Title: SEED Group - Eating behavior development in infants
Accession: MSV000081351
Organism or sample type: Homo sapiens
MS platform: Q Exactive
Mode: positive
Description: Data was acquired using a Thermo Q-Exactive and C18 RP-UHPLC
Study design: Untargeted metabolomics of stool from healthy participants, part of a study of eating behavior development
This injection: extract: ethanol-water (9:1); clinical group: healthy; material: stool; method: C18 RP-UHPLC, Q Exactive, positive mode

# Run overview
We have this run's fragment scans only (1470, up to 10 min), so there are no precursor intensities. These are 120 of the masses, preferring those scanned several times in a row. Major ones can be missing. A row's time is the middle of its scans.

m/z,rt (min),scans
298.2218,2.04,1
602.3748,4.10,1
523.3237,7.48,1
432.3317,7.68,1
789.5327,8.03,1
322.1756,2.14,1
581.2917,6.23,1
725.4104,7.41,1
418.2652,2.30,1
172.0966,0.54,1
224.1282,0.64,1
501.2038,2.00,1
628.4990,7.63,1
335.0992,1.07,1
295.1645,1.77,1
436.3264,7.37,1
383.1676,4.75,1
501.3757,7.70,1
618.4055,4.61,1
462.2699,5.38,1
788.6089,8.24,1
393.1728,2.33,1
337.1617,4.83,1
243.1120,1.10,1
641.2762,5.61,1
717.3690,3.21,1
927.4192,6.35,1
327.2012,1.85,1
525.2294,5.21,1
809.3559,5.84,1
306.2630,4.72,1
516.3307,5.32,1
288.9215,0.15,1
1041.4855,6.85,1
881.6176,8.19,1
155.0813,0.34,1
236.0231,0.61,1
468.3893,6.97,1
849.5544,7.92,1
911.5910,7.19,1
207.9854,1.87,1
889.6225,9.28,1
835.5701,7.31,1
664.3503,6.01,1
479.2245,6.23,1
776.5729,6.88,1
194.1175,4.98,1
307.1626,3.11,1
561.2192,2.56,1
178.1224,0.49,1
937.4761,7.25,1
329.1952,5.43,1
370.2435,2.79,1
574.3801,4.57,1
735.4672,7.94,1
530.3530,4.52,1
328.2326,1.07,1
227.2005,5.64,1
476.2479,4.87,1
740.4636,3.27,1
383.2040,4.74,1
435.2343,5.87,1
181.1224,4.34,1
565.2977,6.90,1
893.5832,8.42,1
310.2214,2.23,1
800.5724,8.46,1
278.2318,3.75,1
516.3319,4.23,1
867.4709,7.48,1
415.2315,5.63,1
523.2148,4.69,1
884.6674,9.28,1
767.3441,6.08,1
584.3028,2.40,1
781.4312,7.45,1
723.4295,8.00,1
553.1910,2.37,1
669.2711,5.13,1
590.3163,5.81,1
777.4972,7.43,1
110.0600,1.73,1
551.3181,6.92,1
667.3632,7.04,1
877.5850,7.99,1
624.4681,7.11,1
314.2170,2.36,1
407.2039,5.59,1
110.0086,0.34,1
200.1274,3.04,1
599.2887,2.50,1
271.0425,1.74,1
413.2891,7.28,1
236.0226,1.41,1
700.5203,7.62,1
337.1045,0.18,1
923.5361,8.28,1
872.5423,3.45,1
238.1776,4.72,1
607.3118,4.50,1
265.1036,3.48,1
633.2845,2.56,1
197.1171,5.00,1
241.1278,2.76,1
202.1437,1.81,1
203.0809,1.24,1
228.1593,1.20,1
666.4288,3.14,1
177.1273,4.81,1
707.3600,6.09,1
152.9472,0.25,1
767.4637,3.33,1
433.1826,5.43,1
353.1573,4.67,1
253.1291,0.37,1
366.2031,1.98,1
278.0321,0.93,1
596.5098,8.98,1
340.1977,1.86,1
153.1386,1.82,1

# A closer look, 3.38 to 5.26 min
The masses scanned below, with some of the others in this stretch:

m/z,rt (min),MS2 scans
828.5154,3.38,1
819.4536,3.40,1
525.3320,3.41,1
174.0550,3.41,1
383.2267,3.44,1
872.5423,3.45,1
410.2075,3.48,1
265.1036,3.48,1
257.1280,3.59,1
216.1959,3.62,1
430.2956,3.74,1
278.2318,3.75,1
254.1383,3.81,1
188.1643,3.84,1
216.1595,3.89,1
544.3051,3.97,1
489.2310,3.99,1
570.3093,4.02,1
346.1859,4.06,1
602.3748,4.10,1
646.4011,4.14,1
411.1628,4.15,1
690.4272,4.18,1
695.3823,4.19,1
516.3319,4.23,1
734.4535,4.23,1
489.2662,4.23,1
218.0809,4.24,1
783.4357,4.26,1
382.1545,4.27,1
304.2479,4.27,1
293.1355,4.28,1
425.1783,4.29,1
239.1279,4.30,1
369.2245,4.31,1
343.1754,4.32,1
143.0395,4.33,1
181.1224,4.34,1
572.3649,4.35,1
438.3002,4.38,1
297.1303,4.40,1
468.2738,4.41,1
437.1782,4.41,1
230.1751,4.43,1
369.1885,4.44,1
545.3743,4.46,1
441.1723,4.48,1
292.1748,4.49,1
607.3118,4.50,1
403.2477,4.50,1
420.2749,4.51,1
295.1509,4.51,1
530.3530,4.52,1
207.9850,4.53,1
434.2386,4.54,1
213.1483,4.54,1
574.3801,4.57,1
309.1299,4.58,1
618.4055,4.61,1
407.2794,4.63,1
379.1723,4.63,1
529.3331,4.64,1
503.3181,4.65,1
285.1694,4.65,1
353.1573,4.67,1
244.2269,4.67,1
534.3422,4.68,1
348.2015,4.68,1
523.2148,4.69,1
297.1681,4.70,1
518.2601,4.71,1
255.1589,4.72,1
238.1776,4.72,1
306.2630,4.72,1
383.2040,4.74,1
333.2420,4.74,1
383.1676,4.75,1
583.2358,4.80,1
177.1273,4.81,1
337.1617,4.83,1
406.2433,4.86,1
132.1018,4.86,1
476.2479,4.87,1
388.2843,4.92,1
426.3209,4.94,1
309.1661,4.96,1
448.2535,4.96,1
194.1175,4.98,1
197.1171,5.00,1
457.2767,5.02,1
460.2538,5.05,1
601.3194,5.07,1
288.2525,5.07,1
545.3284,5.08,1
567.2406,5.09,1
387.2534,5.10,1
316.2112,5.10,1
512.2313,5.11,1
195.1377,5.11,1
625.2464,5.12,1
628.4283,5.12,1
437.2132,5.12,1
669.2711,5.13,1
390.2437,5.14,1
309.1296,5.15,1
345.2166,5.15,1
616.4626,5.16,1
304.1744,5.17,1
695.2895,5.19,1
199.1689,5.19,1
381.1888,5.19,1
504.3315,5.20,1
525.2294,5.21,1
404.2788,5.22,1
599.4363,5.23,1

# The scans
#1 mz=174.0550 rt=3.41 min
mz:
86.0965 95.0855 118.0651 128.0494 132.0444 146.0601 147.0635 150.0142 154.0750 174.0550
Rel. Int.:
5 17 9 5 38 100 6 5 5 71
The ion is C10H8NO2+. Class: Indoles and derivatives.
Peak assignments: 118.0651: C8H8N+ (loss of C2O2) | 128.0494: C9H6N+ (loss of CH2O2) | 132.0444: C8H6NO+ (loss of C2H2O) | 146.0601: C9H8NO+ (loss of CO) | 174.0550: precursor
Candidates, with the chance of each: (2-oxo-2,3-dihydro-1H-indol-3-yl)acetic acid, O=C(O)CC1C(O)=Nc2ccccc21 as [M+H-H2O]+ 0.47 | 1,8b-dihydrofuro[2,3-b]indol-2-one, O=C1CC2C(=Nc3ccccc32)O1 as [M+H]+ 0.04 | other 0.49

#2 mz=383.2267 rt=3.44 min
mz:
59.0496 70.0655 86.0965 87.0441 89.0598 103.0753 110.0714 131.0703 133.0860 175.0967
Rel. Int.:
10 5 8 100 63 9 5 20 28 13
Likely formula C17H34O9 ([M+H]+, ion C17H35O9+).
Peak assignments: 59.0496: C3H7O+ | 87.0441: C4H7O2+ | 89.0598: C4H9O2+ | 103.0753: C5H11O2+ | 131.0703: C6H11O3+ | 175.0967: C8H15O4+
Candidates for C17H34O9 [M+H]+, with the chance of each: COCCOCCOCCOCCOCCOCCOCCC(=O)OC 0.13 | 2-methoxy-1,4,7,10,13,16,19,22-octaoxacyclotetracosane, COC1COCCOCCOCCOCCOCCOCCOCCO1 0.06 | other 0.81

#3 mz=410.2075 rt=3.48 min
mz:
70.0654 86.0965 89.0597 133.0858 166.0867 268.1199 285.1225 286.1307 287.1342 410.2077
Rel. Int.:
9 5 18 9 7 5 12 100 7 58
Ion formula probably C23H28N3O4+.
Peak assignments: 70.0654: C4H8N+ | 86.0965: C5H12N+ | 166.0867: C9H12NO2+ | 285.1225: C16H17N2O3+ | 286.1307: C16H18N2O3+• | 410.2077: precursor

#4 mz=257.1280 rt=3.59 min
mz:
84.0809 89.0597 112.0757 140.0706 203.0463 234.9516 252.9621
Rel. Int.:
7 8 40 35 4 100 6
Ion formula probably C15H17N2O2+. Some main peaks are unassigned, so the spectrum may be mixed.

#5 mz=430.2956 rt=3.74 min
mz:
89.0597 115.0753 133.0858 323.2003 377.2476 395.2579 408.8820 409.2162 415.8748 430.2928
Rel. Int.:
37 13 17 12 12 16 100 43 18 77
Ion formula probably C26H40NO4+. This scan alone may not settle the call. Some main peaks are unassigned, so the spectrum may be mixed.

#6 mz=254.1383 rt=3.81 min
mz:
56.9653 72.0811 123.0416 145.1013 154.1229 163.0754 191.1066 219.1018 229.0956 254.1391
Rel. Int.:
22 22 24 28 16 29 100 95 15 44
The ion is C13H20NO4+.
Peak assignments: 145.1013: C11H13+ | 154.1229: C9H16NO+ | 163.0754: C10H11O2+ (loss of C3H9NO2) | 191.1066: C12H15O2+ (loss of CH5NO2) | 219.1018: C13H15O3+ (loss of H2O + NH3) | 254.1391: precursor

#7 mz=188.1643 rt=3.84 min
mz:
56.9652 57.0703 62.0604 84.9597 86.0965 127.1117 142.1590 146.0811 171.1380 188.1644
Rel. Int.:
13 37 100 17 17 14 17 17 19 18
Likely formula C10H21NO2 ([M+H]+, ion C10H22NO2+).
Peak assignments: 57.0703: C4H9+ | 62.0604: C2H8NO+ | 86.0965: C5H12N+ | 127.1117: C8H15O+ (loss of C2H7NO) | 142.1590: C9H20N+ (loss of CH2O2) | 171.1380: C10H19O2+ (loss of NH3) | 188.1644: precursor
Candidates for C10H21NO2 [M+H]+, with the chance of each: NAE 8:0, CCCCCCCC(=O)NCCO 0.44 | other 0.56

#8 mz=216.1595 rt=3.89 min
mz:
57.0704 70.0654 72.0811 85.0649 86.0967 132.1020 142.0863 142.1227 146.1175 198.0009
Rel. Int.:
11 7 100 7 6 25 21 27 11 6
Likely formula C11H21NO3 ([M+H]+, ion C11H22NO3+).
Peak assignments: 57.0704: C4H9+ | 70.0654: C4H8N+ | 72.0811: C4H10N+ | 85.0649: C5H9O+ | 86.0967: C5H12N+ | 132.1020: C6H14NO2+ (loss of C5H8O) | 142.0863: C7H12NO2+ (loss of C4H10O) | 142.1227: C8H16NO+ (loss of C3H6O2) | 146.1175: C7H16NO2+ (loss of C4H6O)

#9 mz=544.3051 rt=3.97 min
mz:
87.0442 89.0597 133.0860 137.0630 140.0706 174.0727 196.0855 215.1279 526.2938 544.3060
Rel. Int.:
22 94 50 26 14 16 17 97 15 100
Precursor loses H2O to 526.2938. Low-mass fragments fit 89.0597 C4H9O2+, 87.0442 C4H7O2+. Commonly read as 89.0597 (polyethylene glycol unit), though other structures fit.

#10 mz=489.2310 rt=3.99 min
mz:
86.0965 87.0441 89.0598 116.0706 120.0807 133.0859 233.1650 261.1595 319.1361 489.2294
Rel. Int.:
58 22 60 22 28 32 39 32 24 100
Low-mass fragments fit 120.0807 C8H10N+, 116.0706 C5H10NO2+, 89.0598 C4H9O2+, 87.0441 C4H7O2+, 86.0965 C5H12N+. Commonly read as 120.0807 (phenylalanine immonium), 89.0598 (polyethylene glycol unit), 86.0965 (leucine or isoleucine immonium), though other structures fit.

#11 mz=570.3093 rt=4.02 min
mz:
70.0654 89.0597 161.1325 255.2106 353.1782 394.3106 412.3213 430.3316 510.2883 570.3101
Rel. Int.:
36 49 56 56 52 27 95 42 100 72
Likely formula C29H47NO8S ([M+H]+, ion C29H48NO8S+).
Peak assignments: 70.0654: C4H8N+ | 161.1325: C12H17+ | 255.2106: C19H27+ | 353.1782: C19H29O4S+ | 394.3106: C27H40NO+ | 412.3213: C27H42NO2+ | 430.3316: C27H44NO3+ | 510.2883: C27H44NO6S+ (loss of C2H4O2) | 570.3101: precursor

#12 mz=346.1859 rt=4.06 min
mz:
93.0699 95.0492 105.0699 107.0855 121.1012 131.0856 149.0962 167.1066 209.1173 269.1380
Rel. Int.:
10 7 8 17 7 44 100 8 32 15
Likely formula C16H24O7 ([M+NH4]+, ion C16H28NO7+). Class: Carboxylic acids and derivatives.
Peak assignments: 93.0699: C7H9+ | 95.0492: C6H7O+ | 105.0699: C8H9+ | 107.0855: C8H11+ | 121.1012: C9H13+ | 131.0856: C10H11+ | 149.0962: C10H13O+ | 167.1066: C10H15O2+ | 209.1173: C12H17O3+ | 269.1380: C14H21O5+ (loss of C2H7NO2)

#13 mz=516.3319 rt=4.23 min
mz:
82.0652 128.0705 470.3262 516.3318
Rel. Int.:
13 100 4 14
Formula C30H45NO6 ([M+H]+), rings plus double bonds: 9. No structure assigned.
Peak assignments: 82.0652: C5H8N+ | 128.0705: C6H10NO2+ | 470.3262: C29H44NO4+ (loss of CH2O2) | 516.3318: precursor

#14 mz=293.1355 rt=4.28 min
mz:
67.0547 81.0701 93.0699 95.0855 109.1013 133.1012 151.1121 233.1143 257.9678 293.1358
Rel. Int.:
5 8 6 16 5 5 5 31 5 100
Likely formula C14H22O5 ([M+Na]+, ion C14H22NaO5+).
Peak assignments: 67.0547: C5H7+ | 81.0701: C6H9+ | 93.0699: C7H9+ | 95.0855: C7H11+ | 109.1013: C8H13+ | 151.1121: C10H15O+ | 233.1143: C12H18NaO3+ (loss of C2H4O2) | 293.1358: precursor

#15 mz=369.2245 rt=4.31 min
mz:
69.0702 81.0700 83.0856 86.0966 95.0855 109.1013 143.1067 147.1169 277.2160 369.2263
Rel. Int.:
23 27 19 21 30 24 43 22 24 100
Low-mass fragments fit 147.1169 C11H15+, 143.1067 C8H15O2+, 109.1013 C8H13+, 95.0855 C7H11+, 86.0966 C5H12N+, 83.0856 C6H11+, 81.0700 C6H9+, 69.0702 C5H9+. Commonly read as 86.0966 (leucine or isoleucine immonium), though other structures fit.

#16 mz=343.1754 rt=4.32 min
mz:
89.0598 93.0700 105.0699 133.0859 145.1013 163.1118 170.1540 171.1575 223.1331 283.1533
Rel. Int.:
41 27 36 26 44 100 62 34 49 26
Likely formula C17H26O7 ([M+H]+, ion C17H27O7+).
Peak assignments: 89.0598: C4H9O2+ | 93.0700: C7H9+ | 105.0699: C8H9+ | 145.1013: C11H13+ | 163.1118: C11H15O+ | 223.1331: C13H19O3+ | 283.1533: C15H23O5+ (loss of C2H4O2)

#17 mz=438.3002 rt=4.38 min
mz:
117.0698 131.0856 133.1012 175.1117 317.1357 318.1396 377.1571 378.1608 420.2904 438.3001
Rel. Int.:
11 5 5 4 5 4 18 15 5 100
Ion formula probably C28H40NO3+.

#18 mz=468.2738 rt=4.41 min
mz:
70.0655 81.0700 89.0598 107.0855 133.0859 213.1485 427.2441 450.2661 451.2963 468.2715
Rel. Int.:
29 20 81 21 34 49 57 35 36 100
Ion formula probably C26H39NNaO5+. This ion alone may not settle the call.
Peak assignments: 70.0655: C4H8N+ | 81.0700: C6H9+ | 107.0855: C8H11+ | 213.1485: C12H21O3+ | 427.2441: C24H36NaO5+ (loss of C2H3N) | 468.2715: precursor

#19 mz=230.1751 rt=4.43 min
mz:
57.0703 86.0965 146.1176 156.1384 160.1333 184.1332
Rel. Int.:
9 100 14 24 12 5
Likely formula C12H23NO3 ([M+H]+, ion C12H24NO3+).
Peak assignments: 57.0703: C4H9+ | 86.0965: C5H12N+ | 146.1176: C7H16NO2+ (loss of C5H8O) | 156.1384: C9H18NO+ (loss of C3H6O2) | 160.1333: C8H18NO2+ (loss of C4H6O) | 184.1332: C10H18NO2+ (loss of C2H6O)

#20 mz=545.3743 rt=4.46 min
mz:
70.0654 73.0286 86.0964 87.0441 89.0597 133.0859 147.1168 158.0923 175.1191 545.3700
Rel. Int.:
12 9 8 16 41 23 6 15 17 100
Low-mass fragments fit 158.0923 C6H12N3O2+, 147.1168 C11H15+, 89.0597 C4H9O2+, 87.0441 C4H7O2+, 86.0964 C5H12N+, 73.0286 C3H5O2+, 70.0654 C4H8N+. Commonly read as 89.0597 (polyethylene glycol unit), 86.0964 (leucine or isoleucine immonium), 70.0654 (proline immonium), though other structures fit.

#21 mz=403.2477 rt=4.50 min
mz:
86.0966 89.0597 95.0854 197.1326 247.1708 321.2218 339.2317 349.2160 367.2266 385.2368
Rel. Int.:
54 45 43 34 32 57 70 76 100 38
Precursor loses H2O to 385.2368, 2 H2O to 367.2266, 3 H2O to 349.2160, CH2O2 + H2O to 339.2317. Low-mass fragments fit 95.0854 C7H11+, 89.0597 C4H9O2+, 86.0966 C5H12N+. Commonly read as 89.0597 (polyethylene glycol unit), 86.0966 (leucine or isoleucine immonium), though other structures fit.

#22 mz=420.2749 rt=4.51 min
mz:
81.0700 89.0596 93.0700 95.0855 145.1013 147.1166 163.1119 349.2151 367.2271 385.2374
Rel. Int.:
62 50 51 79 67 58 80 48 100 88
The ion is C24H38NO5+. Class: Steroids and steroid derivatives.
Peak assignments: 81.0700: C6H9+ | 93.0700: C7H9+ | 95.0855: C7H11+ | 145.1013: C11H13+ | 147.1166: C11H15+ | 163.1119: C11H15O+ | 349.2151: C24H29O2+ | 367.2271: C24H31O3+ (loss of 2 H2O + NH3) | 385.2374: C24H33O4+ (loss of H2O + NH3)

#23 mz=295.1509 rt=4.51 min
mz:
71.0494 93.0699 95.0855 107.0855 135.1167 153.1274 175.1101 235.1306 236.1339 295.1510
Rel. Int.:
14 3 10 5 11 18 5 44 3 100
The ion is C14H24NaO5+. This ion alone may not settle the call.
Peak assignments: 71.0494: C4H7O+ | 93.0699: C7H9+ | 95.0855: C7H11+ | 107.0855: C8H11+ | 135.1167: C10H15+ | 153.1274: C10H17O+ | 175.1101: C10H16NaO+ | 235.1306: C12H20NaO3+ (loss of C2H4O2) | 295.1510: precursor

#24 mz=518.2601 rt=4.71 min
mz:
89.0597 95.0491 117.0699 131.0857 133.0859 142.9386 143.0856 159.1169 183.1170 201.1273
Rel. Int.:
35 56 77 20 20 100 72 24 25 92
Likely formula C24H36O11 ([M+NH4]+, ion C24H40NO11+).
Peak assignments: 89.0597: C4H9O2+ | 95.0491: C6H7O+ | 117.0699: C9H9+ | 131.0857: C10H11+ | 143.0856: C11H11+ | 159.1169: C12H15+ | 183.1170: C14H15+ | 201.1273: C14H17O+

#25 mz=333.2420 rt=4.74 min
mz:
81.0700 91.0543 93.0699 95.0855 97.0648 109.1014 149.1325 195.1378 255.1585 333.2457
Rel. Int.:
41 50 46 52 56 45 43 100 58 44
Low-mass fragments fit 149.1325 C11H17+, 109.1014 C8H13+, 95.0855 C7H11+, 93.0699 C7H9+, 91.0543 C7H7+, 81.0700 C6H9+. Commonly read as 91.0543 (benzyl or tropylium), though other structures fit.

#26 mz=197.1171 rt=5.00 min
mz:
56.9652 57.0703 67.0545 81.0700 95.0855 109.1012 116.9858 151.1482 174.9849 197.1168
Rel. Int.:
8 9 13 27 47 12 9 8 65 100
Likely formula C11H16O3 ([M+H]+, ion C11H17O3+).
Peak assignments: 57.0703: C4H9+ | 67.0545: C5H7+ | 81.0700: C6H9+ | 95.0855: C7H11+ | 109.1012: C8H13+ (loss of C3H4O3) | 197.1168: precursor

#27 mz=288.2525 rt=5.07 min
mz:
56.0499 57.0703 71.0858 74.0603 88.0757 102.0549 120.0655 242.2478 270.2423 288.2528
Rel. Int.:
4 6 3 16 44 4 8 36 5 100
Likely formula C16H33NO3 ([M+H]+, ion C16H34NO3+).
Peak assignments: 56.0499: C3H6N+ | 57.0703: C4H9+ | 71.0858: C5H11+ | 74.0603: C3H8NO+ | 88.0757: C4H10NO+ | 102.0549: C4H8NO2+ | 120.0655: C4H10NO3+ | 242.2478: C15H32NO+ (loss of CH2O2) | 270.2423: C16H32NO2+ (loss of H2O) | 288.2528: precursor
Candidates for C16H33NO3 [M+H]+, with the chance of each: 2-[dodecyl(2-hydroxyethyl)amino]acetic acid, CCCCCCCCCCCCN(CCO)CC(=O)O 0.25 | other 0.75

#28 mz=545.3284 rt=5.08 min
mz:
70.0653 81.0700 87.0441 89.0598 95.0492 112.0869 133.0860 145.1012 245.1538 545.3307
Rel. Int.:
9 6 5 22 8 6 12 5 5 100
Low-mass fragments fit 145.1012 C11H13+, 112.0869 C5H10N3+, 95.0492 C6H7O+, 89.0598 C4H9O2+, 87.0441 C4H7O2+, 81.0700 C6H9+, 70.0653 C4H8N+. Commonly read as 89.0598 (polyethylene glycol unit), 70.0653 (proline immonium), though other structures fit. Formula candidates: C24H45N6O8+, score 0.22.

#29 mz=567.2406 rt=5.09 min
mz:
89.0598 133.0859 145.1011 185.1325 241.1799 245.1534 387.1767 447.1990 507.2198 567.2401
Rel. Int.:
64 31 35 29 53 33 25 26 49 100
Ion formula probably C26H40NaO12+.
Peak assignments: 89.0598: C4H9O2+ | 145.1011: C11H13+ | 185.1325: C14H17+ | 241.1799: C14H25O3+ | 245.1534: C16H21O2+ | 387.1767: C20H28NaO6+ | 507.2198: C24H36NaO10+ (loss of C2H4O2) | 567.2401: precursor

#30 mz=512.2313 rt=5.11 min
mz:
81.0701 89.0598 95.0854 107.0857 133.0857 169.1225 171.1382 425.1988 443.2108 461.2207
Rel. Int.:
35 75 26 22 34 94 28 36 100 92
Formula candidates: C25H38NO8S+, score 0.58. Assuming C25H38NO8S+: assigned ions: 443.2108 C22H35O7S+, 425.1988 C22H33O6S+, 171.1382 C10H19O2+, 169.1225 C10H17O2+, 107.0857 C8H11+, 95.0854 C7H11+, 89.0598 C4H9O2+, 81.0701 C6H9+.

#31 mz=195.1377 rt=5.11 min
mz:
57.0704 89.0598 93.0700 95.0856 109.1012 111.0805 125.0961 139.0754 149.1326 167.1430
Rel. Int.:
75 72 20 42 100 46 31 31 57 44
Likely formula C12H18O2 ([M+H]+, ion C12H19O2+).
Peak assignments: 57.0704: C4H9+ | 93.0700: C7H9+ | 95.0856: C7H11+ | 109.1012: C8H13+ (loss of C4H6O2) | 111.0805: C7H11O+ (loss of C5H8O) | 125.0961: C8H13O+ (loss of C4H6O) | 139.0754: C8H11O2+ (loss of C4H8) | 149.1326: C11H17+ (loss of CH2O2) | 167.1430: C11H19O+ (loss of CO)

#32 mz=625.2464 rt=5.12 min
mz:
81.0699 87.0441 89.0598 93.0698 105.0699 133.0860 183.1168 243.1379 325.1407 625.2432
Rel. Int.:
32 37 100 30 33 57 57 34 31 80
Low-mass fragments fit 105.0699 C8H9+, 93.0698 C7H9+, 89.0598 C4H9O2+, 87.0441 C4H7O2+, 81.0699 C6H9+. Commonly read as 89.0598 (polyethylene glycol unit), though other structures fit. Formula candidates: C28H42NaO14+, score 0.26.

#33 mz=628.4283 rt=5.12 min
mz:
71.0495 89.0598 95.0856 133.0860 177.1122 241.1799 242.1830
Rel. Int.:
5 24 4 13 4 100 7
Likely formula C30H58O12 ([M+NH4]+, ion C30H62NO12+).
Peak assignments: 71.0495: C4H7O+ | 89.0598: C4H9O2+ | 95.0856: C7H11+ | 177.1122: C8H17O4+ | 241.1799: C14H25O3+

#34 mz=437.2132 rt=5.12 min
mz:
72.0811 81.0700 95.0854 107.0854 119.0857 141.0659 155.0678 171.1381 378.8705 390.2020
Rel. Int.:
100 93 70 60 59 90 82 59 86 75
Low-mass fragments fit 171.1381 C10H19O2+, 141.0659 C6H9N2O2+, 119.0857 C9H11+, 107.0854 C8H11+, 95.0854 C7H11+, 81.0700 C6H9+, 72.0811 C4H10N+.

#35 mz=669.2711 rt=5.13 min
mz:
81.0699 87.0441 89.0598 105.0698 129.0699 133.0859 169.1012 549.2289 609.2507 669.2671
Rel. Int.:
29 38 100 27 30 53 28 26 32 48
Ion formula probably C30H46NaO15+. This ion alone may not settle the call.
Peak assignments: 81.0699: C6H9+ | 87.0441: C4H7O2+ | 89.0598: C4H9O2+ | 105.0698: C8H9+ | 129.0699: C10H9+ | 169.1012: C13H13+ | 549.2289: C26H38NaO11+ | 609.2507: C28H42NaO13+ (loss of C2H4O2) | 669.2671: precursor

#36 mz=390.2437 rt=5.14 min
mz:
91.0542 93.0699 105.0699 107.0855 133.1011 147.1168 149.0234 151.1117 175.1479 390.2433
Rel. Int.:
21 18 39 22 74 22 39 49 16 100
Low-mass fragments fit 147.1168 C11H15+, 107.0855 C8H11+, 105.0699 C8H9+, 93.0699 C7H9+, 91.0542 C7H7+. Commonly read as 91.0542 (benzyl or tropylium), though other structures fit.

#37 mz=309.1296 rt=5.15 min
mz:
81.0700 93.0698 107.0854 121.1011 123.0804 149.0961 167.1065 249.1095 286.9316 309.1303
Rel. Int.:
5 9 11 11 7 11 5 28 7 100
Likely formula C14H22O6 ([M+Na]+, ion C14H22NaO6+).
Peak assignments: 81.0700: C6H9+ | 93.0698: C7H9+ | 107.0854: C8H11+ | 121.1011: C9H13+ | 123.0804: C8H11O+ | 149.0961: C10H13O+ | 167.1065: C10H15O2+ | 249.1095: C12H18NaO4+ (loss of C2H4O2) | 309.1303: precursor

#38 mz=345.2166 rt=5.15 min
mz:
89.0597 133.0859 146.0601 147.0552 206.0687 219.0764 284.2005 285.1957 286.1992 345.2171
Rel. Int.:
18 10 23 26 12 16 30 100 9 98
Likely formula C20H28N2O3 ([M+H]+, ion C20H29N2O3+).
Peak assignments: 146.0601: C9H8NO+ | 147.0552: C8H7N2O+ | 206.0687: C10H10N2O3+• | 219.0764: C11H11N2O3+ | 284.2005: C19H26NO+ (loss of CH3NO2) | 285.1957: C18H25N2O+ (loss of C2H4O2) | 345.2171: precursor

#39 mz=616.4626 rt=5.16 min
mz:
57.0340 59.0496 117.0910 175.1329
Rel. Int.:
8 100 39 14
Likely PPG (10), CC(O)COC(C)COC(C)COC(C)COC(C)COC(C)COC(C)COC(C)COC(C)COC(C)CO (C30H62O11, [M+NH4]+). Class: Organooxygen compounds.
Peak assignments: 57.0340: C3H5O+ | 59.0496: C3H7O+ | 117.0910: C6H13O2+ | 175.1329: C9H19O3+
Candidates for C30H62O11 [M+NH4]+, with the chance of each: PPG (10), CC(O)COC(C)COC(C)COC(C)COC(C)COC(C)COC(C)COC(C)COC(C)COC(C)CO 0.81 | CC(O)COC(C)COC(C)COC(C)COC(C)COCC(C)OCC(C)OCC(C)OCC(C)OCC(C)O 0.06 | other 0.13

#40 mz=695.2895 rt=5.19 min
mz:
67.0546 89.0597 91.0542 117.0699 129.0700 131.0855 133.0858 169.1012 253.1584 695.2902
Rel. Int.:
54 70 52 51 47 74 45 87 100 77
Ion formula probably C32H48NaO15+. This ion alone may not settle the call.
Peak assignments: 67.0546: C5H7+ | 89.0597: C4H9O2+ | 91.0542: C7H7+ | 117.0699: C9H9+ | 129.0700: C10H9+ | 131.0855: C10H11+ | 169.1012: C13H13+ | 253.1584: C18H21O+ | 695.2902: precursor

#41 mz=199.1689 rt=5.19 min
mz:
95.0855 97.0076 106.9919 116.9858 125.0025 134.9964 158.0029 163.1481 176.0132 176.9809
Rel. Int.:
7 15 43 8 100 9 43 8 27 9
The ion is C12H23O2+. This scan alone may not settle the call. Some main peaks are unassigned, so the spectrum may be mixed.

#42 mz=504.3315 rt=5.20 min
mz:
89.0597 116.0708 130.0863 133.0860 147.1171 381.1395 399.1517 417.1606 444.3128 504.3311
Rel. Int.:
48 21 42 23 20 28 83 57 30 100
Ion formula probably C29H46NO6+.
Peak assignments: 116.0708: C5H10NO2+ | 130.0863: C6H12NO2+ | 147.1171: C11H15+ | 444.3128: C27H42NO4+ (loss of C2H4O2) | 504.3311: precursor
Candidates for C29H42O6 [M+NH4]+, with the chance of each: CC(=O)OC1OC(=O)C2=CCC3C4(C)CCC5C(C)(C)CCCC5(C)C4CC(OC(C)=O)C3(C)C21 0.13 | other 0.87

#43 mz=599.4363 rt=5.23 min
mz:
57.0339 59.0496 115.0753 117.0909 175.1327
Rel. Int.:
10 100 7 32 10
Elutes with scan 39, and together they fit one molecule, C30H62O11, as [M+NH4]+ there and [M+H]+ here. Putatively PPG (10) (C30H62O11, [M+H]+): CC(O)COC(C)COC(C)COC(C)COC(C)COC(C)COC(C)COC(C)COC(C)COC(C)CO.
Peak assignments: 57.0339: C3H5O+ | 59.0496: C3H7O+ | 115.0753: C6H11O2+ | 117.0909: C6H13O2+ | 175.1327: C9H19O3+

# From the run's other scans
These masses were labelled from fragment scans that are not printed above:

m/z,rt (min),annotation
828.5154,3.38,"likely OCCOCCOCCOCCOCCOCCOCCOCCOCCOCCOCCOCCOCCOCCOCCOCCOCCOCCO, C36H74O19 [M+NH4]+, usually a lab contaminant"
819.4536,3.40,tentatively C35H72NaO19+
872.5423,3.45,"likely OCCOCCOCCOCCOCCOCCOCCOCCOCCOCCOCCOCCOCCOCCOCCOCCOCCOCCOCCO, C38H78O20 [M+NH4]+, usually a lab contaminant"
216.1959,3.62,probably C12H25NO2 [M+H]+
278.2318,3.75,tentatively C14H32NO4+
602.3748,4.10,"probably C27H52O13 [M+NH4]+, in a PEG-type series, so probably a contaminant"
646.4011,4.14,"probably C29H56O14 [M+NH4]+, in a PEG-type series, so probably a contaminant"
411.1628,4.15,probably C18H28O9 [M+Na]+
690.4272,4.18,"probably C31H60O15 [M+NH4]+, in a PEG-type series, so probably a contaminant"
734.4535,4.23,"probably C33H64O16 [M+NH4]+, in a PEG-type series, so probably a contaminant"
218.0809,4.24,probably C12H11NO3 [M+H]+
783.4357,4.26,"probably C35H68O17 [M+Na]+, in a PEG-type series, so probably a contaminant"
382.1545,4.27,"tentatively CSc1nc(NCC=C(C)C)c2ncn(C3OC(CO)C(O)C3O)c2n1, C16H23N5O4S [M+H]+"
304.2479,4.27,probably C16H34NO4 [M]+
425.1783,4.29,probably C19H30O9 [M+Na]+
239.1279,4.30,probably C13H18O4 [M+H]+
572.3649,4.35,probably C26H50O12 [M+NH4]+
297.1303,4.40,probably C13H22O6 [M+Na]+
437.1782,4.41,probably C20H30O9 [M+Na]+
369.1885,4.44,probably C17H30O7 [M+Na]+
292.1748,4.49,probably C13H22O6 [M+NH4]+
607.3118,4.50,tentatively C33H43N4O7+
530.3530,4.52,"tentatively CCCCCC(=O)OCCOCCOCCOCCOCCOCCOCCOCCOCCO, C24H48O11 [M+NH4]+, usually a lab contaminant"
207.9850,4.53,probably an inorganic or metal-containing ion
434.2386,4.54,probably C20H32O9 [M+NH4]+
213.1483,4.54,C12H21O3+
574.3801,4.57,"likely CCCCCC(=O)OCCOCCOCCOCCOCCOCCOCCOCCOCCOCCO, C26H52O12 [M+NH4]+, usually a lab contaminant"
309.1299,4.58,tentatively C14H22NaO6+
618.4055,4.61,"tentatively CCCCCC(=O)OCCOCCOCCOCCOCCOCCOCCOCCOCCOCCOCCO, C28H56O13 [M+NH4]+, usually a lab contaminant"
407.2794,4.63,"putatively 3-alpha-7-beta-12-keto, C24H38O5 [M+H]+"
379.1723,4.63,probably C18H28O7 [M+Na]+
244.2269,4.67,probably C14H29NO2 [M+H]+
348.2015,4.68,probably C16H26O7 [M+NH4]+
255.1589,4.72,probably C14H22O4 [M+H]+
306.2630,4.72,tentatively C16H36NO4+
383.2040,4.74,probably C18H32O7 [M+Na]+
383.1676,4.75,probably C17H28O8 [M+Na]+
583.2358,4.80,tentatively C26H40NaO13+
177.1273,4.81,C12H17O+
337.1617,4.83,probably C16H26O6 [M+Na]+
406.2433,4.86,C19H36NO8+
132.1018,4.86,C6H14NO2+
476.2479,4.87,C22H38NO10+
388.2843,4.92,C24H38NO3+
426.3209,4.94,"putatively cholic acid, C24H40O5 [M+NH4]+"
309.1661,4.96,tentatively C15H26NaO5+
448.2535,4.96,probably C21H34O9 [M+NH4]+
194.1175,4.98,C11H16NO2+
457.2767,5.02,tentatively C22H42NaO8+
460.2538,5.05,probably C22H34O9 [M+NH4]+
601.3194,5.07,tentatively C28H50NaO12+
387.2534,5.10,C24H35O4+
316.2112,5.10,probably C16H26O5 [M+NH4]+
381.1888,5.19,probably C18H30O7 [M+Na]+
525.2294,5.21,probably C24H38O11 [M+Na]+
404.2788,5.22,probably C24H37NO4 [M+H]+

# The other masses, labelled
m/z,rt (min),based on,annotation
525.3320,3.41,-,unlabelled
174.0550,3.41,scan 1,C10H8NO2+
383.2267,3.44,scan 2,probably C17H34O9 [M+H]+
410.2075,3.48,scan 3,tentatively C23H28N3O4+
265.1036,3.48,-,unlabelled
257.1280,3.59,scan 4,tentatively C15H17N2O2+ (the spectrum may be mixed)
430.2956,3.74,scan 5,tentatively C26H40NO4+ (the spectrum may be mixed)
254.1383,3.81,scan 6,C13H20NO4+
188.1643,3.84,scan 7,probably C10H21NO2 [M+H]+
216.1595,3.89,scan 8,probably C11H21NO3 [M+H]+
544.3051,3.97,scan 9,unlabelled
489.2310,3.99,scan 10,unlabelled
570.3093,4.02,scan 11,probably C29H47NO8S [M+H]+
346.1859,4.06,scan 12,probably C16H24O7 [M+NH4]+
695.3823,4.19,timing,"probably [M+Na]+ of the molecule that gives 690.4272 (C31H60O15), in a PEG-type series, so probably a contaminant"
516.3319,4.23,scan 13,probably C30H45NO6 [M+H]+
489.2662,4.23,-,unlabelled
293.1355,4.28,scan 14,probably C14H22O5 [M+Na]+
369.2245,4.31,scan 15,unlabelled
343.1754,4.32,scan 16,probably C17H26O7 [M+H]+
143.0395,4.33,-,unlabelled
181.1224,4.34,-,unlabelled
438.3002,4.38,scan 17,tentatively C28H40NO3+
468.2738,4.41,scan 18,tentatively C26H39NNaO5+
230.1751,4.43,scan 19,probably C12H23NO3 [M+H]+
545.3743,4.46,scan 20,unlabelled
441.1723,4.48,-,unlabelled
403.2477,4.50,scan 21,unlabelled
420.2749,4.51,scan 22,C24H38NO5+
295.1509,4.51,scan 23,probably C14H24NaO5+
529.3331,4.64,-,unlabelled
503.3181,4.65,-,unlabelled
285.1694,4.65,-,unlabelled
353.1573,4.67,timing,probably [M+Na]+ of the molecule that gives 348.2015 (C16H26O7)
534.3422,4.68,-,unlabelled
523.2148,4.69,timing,probably [M+Na]+ of the molecule that gives 518.2601 (C24H36O11)
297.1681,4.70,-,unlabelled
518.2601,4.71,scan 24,probably C24H36O11 [M+NH4]+
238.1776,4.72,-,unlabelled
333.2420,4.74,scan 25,unlabelled
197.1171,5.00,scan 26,probably C11H16O3 [M+H]+
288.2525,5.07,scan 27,probably C16H33NO3 [M+H]+
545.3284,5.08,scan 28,unlabelled
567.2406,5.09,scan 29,tentatively C26H40NaO12+
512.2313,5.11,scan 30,unlabelled
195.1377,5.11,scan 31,probably C12H18O2 [M+H]+
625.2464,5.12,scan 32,unlabelled
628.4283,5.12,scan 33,probably C30H58O12 [M+NH4]+
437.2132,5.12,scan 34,unlabelled
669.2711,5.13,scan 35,tentatively C30H46NaO15+
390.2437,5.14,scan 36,unlabelled
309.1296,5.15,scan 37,probably C14H22O6 [M+Na]+
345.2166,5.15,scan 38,probably C20H28N2O3 [M+H]+
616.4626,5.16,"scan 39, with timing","probably [M+NH4]+ of the molecule that gives 599.4363 (putatively PPG (10)), usually a lab contaminant"
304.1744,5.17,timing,probably [M+NH4]+ of the molecule that gives 309.1296 (C14H22O6)
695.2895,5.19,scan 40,tentatively C32H48NaO15+
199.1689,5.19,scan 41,probably C12H23O2+ (the spectrum may be mixed)
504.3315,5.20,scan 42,tentatively C29H46NO6+
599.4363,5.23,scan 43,"putatively PPG (10), C30H62O11 [M+H]+, usually a lab contaminant"

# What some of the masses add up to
- At 4.18 min, 2 masses probably come from one molecule, C31H60O15, in a PEG-type series, so probably a contaminant: 690.4272 [M+NH4]+ and 695.3823 [M+Na]+.
- At 4.68 min, 2 masses probably come from one molecule, C16H26O7: 348.2015 [M+NH4]+ and 353.1573 [M+Na]+.
- At 4.71 min, 2 masses probably come from one molecule, C24H36O11: 518.2601 [M+NH4]+ and 523.2148 [M+Na]+.
- At 5.15 min, 2 masses probably come from one molecule, C14H22O6: 309.1296 [M+Na]+ and 304.1744 [M+NH4]+.
- At 5.23 min, 2 masses probably come from one molecule, putatively PPG (10) (C30H62O11), usually a lab contaminant: 599.4363 [M+H]+ and 616.4626 [M+NH4]+.